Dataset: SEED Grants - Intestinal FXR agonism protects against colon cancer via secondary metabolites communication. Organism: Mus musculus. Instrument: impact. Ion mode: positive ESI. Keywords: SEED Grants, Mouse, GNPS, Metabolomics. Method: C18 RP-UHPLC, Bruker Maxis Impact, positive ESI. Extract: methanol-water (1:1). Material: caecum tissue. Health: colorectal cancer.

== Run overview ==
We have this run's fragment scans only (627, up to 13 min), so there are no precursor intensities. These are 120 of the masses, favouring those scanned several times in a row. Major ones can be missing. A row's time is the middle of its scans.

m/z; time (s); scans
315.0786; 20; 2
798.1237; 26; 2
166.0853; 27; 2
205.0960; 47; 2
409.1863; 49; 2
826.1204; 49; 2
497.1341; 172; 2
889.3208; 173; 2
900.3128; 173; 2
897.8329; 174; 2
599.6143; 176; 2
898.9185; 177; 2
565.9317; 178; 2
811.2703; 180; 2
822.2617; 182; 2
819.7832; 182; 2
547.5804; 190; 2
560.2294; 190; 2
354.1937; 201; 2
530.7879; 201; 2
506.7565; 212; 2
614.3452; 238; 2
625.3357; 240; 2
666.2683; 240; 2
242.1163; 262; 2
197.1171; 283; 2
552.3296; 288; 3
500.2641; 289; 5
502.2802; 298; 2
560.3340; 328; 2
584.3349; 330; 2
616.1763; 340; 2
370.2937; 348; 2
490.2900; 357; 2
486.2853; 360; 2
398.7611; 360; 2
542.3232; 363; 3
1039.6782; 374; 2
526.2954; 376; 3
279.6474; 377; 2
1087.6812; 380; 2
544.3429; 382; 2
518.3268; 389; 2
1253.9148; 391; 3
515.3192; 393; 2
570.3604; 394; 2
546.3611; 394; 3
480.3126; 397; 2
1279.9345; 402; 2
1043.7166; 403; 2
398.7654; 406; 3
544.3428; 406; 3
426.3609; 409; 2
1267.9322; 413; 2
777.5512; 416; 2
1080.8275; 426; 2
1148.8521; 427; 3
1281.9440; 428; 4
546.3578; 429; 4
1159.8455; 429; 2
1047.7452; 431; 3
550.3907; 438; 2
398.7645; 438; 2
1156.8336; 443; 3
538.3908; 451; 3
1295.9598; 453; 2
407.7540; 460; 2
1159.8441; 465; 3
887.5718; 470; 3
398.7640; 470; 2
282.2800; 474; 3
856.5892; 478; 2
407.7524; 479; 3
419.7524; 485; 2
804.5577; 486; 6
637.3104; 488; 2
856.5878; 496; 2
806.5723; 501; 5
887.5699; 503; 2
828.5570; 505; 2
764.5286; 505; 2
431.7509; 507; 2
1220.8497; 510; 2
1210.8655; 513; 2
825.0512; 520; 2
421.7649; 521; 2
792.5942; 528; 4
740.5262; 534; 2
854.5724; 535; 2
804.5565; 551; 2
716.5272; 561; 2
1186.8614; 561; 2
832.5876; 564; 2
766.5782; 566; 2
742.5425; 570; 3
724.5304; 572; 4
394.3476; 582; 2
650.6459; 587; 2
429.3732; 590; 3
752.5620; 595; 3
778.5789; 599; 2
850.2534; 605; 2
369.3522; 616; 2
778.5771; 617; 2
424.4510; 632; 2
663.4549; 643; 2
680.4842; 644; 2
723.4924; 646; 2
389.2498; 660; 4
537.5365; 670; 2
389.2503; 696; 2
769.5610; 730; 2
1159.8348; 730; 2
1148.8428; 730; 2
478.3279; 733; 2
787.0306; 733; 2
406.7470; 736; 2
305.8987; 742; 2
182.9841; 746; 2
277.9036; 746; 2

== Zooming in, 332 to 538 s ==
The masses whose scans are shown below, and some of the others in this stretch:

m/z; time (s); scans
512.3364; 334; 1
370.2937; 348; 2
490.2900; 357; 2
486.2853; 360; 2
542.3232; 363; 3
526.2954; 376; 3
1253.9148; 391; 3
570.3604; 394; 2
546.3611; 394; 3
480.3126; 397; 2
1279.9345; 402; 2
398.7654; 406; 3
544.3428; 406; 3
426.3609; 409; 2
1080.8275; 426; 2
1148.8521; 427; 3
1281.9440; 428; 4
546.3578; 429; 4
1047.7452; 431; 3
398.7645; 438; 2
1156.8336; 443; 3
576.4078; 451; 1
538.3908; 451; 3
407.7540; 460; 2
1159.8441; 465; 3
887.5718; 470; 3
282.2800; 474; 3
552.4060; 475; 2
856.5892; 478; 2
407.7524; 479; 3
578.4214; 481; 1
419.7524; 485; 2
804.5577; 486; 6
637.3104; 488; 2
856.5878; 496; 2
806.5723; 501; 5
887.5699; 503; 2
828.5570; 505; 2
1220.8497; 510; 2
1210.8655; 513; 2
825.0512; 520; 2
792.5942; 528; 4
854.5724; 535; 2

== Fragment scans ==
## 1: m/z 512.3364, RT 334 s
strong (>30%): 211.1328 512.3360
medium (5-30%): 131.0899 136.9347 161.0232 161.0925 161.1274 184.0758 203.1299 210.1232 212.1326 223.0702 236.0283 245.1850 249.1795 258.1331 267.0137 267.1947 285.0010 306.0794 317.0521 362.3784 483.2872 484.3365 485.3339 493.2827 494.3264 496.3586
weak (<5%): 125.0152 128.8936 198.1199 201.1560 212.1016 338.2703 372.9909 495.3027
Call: Best ion formula, uncertain: C29H47NNaO5+. Another ion of the same compound would help confirm this.
Peak assignments: 161.0232 = C9H5O3+; 161.0925 = C9H14NaO+; 210.1232 = C13H17NNa+; 211.1328 = C12H19O3+; 223.0702 = C13H12NaO2+; 245.1850 = C15H26NaO+; 249.1795 = C14H26NaO2+; 338.2703 = C20H36NO3+; 484.3365 = C28H47NNaO4+; 494.3264 = C29H45NNaO4+; 495.3027 = C29H44NaO5+; 512.3360 = C29H47NNaO5+ (precursor)

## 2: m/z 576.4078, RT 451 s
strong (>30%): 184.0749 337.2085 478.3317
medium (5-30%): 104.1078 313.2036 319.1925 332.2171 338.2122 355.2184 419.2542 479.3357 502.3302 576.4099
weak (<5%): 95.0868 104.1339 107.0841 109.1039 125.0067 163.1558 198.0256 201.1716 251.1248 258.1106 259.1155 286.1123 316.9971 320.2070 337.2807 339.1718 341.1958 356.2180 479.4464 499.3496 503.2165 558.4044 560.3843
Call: Ion C30H59NO7P+, likely [M+H]+ of C30H58NO7P; structure open. A better scan would help confirm this.
Peak assignments: 104.1078 = C5H14NO+; 356.2180 = C15H35NO6P+; 419.2542 = C21H40O6P+; 478.3317 = C24H49NO6P+; 502.3302 = C26H49NO6P+

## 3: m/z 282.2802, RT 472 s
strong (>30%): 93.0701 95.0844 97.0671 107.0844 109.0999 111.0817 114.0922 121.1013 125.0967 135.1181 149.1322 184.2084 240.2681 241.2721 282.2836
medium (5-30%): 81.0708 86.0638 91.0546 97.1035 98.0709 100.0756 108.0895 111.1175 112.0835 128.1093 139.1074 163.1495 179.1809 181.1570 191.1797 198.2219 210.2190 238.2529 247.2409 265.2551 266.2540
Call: Ion C18H36NO+, likely [M+H]+ of C18H35NO; structure open. Likely class: Fatty Acyls.
Peak assignments: 81.0708 = C6H9+; 91.0546 = C7H7+; 93.0701 = C7H9+; 95.0844 = C7H11+; 100.0756 = C5H10NO+; 107.0844 = C8H11+; 109.0999 = C8H13+; 111.0817 = C7H11O+; 111.1175 = C8H15+; 114.0922 = C6H12NO+; 121.1013 = C9H13+; 125.0967 = C8H13O+; 135.1181 = C10H15+; 149.1322 = C11H17+; 179.1809 = C13H23+; 181.1570 = C12H21O+; 198.2219 = C13H28N+; 210.2190 = C14H28N+; 238.2529 = C16H32N+; 240.2681 = C16H34N+; 247.2409 = C18H31+; 265.2551 = C18H33O+

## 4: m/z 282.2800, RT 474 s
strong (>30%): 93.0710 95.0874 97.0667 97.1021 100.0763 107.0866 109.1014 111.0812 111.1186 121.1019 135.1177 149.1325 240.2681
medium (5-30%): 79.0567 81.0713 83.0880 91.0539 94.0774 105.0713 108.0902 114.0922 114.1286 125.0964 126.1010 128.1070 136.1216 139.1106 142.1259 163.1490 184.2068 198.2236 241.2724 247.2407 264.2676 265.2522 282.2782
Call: Ion C18H36NO+, likely [M+H]+ of C18H35NO; structure open.
Peak assignments: 81.0713 = C6H9+; 91.0539 = C7H7+; 93.0710 = C7H9+; 97.1021 = C7H13+; 100.0763 = C5H10NO+; 105.0713 = C8H9+; 107.0866 = C8H11+; 109.1014 = C8H13+; 111.0812 = C7H11O+; 114.0922 = C6H12NO+; 114.1286 = C7H16N+; 121.1019 = C9H13+; 125.0964 = C8H13O+; 128.1070 = C7H14NO+; 135.1177 = C10H15+; 139.1106 = C9H15O+; 149.1325 = C11H17+; 184.2068 = C12H26N+; 198.2236 = C13H28N+; 240.2681 = C16H34N+; 247.2407 = C18H31+; 264.2676 = C18H34N+; 265.2522 = C18H33O+; 282.2782 = C18H36NO+ (precursor)

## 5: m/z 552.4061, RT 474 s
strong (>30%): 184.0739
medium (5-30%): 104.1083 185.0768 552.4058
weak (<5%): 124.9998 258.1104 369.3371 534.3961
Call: Probably LPC 20:0 or its isomer PC O-20:0, C28H58NO7P, as [M+H]+.
Peak assignments: 104.1083 = C5H14NO+; 534.3961 = C28H57NO6P+; 552.4058 = C28H59NO7P+ (precursor)

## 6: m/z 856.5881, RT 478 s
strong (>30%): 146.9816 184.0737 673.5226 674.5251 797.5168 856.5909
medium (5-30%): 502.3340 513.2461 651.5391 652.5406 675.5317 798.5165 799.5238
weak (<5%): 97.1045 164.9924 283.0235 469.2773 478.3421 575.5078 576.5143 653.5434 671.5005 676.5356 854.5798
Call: Tentatively the lipid PC 40:6 (C48H84NO8P, [M+Na]+).
Peak assignments: 146.9816 = C2H5NaO4P+; 797.5168 = C45H75NaO8P+; 856.5909 = C48H84NNaO8P+ (precursor)

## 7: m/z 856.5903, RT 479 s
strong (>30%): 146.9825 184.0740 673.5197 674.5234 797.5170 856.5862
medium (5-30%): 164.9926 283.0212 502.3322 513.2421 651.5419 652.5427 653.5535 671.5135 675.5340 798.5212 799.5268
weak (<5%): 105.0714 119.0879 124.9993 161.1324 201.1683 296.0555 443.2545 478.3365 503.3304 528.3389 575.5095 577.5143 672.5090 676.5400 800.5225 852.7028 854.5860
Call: Tentatively the lipid PC 40:6 (C48H84NO8P, [M+Na]+). A better scan would help confirm this.
Peak assignments: 797.5170 = C45H75NaO8P+; 799.5268 = C45H77NaO8P+; 856.5862 = C48H84NNaO8P+ (precursor)

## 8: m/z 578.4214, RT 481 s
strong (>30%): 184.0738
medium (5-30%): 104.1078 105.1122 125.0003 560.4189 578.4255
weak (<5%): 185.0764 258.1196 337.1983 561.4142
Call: Probably LPC 22:1, C30H60NO7P, as [M+H]+.
Peak assignments: 104.1078 = C5H14NO+; 125.0003 = C2H6O4P+

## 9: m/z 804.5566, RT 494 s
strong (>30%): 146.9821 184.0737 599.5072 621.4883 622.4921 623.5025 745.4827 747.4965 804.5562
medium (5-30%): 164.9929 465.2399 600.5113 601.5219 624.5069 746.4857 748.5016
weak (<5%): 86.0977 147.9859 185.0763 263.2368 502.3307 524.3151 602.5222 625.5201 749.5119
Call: Ion C44H80NNaO8P+, likely [M+Na]+ of C44H80NO8P; structure open.
Peak assignments: 86.0977 = C5H12N+; 745.4827 = C41H71NaO8P+; 747.4965 = C41H73NaO8P+; 804.5562 = C44H80NNaO8P+ (precursor)

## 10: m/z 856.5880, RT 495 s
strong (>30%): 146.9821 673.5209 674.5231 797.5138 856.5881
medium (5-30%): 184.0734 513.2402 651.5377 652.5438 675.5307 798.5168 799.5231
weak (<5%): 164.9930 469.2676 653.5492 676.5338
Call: Tentatively the lipid PC 40:6 (C48H84NO8P, [M+Na]+).
Peak assignments: 797.5138 = C45H75NaO8P+; 856.5881 = C48H84NNaO8P+ (precursor)

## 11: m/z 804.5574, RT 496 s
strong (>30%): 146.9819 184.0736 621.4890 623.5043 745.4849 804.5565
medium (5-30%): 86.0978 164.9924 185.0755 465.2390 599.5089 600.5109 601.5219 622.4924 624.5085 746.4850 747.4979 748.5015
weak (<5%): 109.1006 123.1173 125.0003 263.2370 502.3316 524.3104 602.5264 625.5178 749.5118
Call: Ion C44H80NNaO8P+, likely [M+Na]+ of C44H80NO8P; structure open.
Peak assignments: 86.0978 = C5H12N+; 146.9819 = C2H5NaO4P+; 745.4849 = C41H71NaO8P+; 747.4979 = C41H73NaO8P+; 804.5565 = C44H80NNaO8P+ (precursor)

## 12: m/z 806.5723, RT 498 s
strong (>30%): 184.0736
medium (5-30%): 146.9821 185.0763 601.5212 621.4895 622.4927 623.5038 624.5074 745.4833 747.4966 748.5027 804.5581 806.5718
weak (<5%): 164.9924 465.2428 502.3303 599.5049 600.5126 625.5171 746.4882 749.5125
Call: Ion C46H81NO8P+, likely [M+H]+ of C46H80NO8P; structure open. Likely class: Glycerophospholipids. A better scan would help confirm this.
Peak assignments: 146.9821 = C4H4O4P+; 601.5212 = C39H69O4+; 747.4966 = C43H72O8P+; 806.5718 = C46H81NO8P+ (precursor)

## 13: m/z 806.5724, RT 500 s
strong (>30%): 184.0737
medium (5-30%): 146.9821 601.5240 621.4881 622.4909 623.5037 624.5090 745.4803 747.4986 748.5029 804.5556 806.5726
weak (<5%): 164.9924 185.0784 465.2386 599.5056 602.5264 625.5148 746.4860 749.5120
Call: Ion C46H81NO8P+, likely [M+H]+ of C46H80NO8P; structure open. Likely class: Glycerophospholipids. A better scan would help confirm this.
Peak assignments: 146.9821 = C4H4O4P+; 747.4986 = C43H72O8P+; 806.5726 = C46H81NO8P+ (precursor)

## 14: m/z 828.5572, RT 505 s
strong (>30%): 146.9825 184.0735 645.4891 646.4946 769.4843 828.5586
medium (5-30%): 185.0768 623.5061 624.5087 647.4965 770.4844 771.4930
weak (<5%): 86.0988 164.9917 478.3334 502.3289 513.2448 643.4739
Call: Comes out with scan 12, and the two masses fit one molecule, C46H80NO8P, as [M+H]+ there and [M+Na]+ here. That would make the ion C46H80NNaO8P+.
Peak assignments: 769.4843 = C43H71NaO8P+; 771.4930 = C43H73NaO8P+; 828.5586 = C46H80NNaO8P+ (precursor)

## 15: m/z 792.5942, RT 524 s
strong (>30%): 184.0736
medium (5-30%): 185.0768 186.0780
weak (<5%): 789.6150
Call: Best ion formula, uncertain: C46H83NO7P+. A better scan would help confirm this.

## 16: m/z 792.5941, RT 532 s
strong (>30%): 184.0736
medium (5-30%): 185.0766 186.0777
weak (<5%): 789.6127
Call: Tentatively the lipid PC O-38:6 (C46H82NO7P, [M+H]+). A better scan would help confirm this.

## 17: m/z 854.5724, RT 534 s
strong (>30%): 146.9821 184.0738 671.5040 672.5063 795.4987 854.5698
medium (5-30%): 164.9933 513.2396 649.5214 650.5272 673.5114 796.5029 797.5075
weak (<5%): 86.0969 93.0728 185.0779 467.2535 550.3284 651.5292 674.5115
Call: Ion C48H82NNaO8P+, likely [M+Na]+ of C48H82NO8P; structure open. Likely class: Glycerophospholipids.
Peak assignments: 795.4987 = C45H73NaO8P+; 854.5698 = C48H82NNaO8P+ (precursor)

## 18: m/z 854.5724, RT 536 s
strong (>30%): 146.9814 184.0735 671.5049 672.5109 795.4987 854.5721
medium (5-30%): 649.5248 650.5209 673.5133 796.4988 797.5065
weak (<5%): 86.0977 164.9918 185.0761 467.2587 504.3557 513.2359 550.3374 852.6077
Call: Ion C48H82NNaO8P+, likely [M+Na]+ of C48H82NO8P; structure open.
Peak assignments: 86.0977 = C5H12N+; 146.9814 = C2H5NaO4P+; 513.2359 = C27H39NaO6P+; 795.4987 = C45H73NaO8P+; 797.5065 = C45H75NaO8P+; 854.5721 = C48H82NNaO8P+ (precursor)

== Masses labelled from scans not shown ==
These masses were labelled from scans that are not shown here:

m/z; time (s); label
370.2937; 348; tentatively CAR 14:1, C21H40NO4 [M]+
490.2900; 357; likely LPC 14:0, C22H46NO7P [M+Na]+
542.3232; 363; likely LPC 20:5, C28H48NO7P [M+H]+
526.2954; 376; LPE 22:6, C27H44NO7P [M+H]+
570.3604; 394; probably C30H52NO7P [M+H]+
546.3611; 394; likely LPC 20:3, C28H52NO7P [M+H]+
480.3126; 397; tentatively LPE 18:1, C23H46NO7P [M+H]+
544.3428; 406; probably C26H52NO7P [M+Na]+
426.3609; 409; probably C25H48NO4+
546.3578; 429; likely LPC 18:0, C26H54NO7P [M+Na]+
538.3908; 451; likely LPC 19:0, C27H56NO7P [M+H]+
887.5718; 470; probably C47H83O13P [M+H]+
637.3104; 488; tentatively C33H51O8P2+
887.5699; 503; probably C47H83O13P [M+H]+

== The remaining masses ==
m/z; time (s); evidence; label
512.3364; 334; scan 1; tentatively C29H47NNaO5+
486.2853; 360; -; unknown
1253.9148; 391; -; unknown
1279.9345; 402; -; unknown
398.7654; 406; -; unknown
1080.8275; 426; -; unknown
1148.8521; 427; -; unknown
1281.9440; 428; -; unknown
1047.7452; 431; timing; probably [2M+H]+ of the molecule that gives 546.3578 (likely LPC 18:0)
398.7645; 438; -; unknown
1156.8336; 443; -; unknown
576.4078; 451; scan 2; probably C30H58NO7P [M+H]+
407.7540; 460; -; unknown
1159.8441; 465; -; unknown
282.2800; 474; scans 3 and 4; probably C18H35NO [M+H]+
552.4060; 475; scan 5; likely LPC 20:0 or its isomer PC O-20:0, C28H58NO7P [M+H]+, often an added standard
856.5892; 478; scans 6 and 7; tentatively PC 40:6, C48H84NO8P [M+Na]+
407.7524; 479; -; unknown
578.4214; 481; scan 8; likely LPC 22:1, C30H60NO7P [M+H]+
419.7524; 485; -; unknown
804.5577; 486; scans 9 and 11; probably C44H80NO8P [M+Na]+
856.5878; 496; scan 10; tentatively PC 40:6, C48H84NO8P [M+Na]+
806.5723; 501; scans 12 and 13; probably C46H80NO8P [M+H]+
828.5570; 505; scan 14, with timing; probably [M+Na]+ of the molecule that gives 806.5723 (C46H80NO8P)
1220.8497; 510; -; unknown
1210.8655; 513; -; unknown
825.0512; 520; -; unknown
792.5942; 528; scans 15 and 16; tentatively PC O-38:6, C46H82NO7P [M+H]+
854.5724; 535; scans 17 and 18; probably C48H82NO8P [M+Na]+

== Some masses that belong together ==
- At 429 s, 2 masses probably come from one molecule, likely LPC 18:0 (C26H54NO7P): 546.3578 [M+Na]+ and 1047.7452 [2M+H]+.
- At 501 s, 2 masses probably come from one molecule, C46H80NO8P: 806.5723 [M+H]+ and 828.5570 [M+Na]+.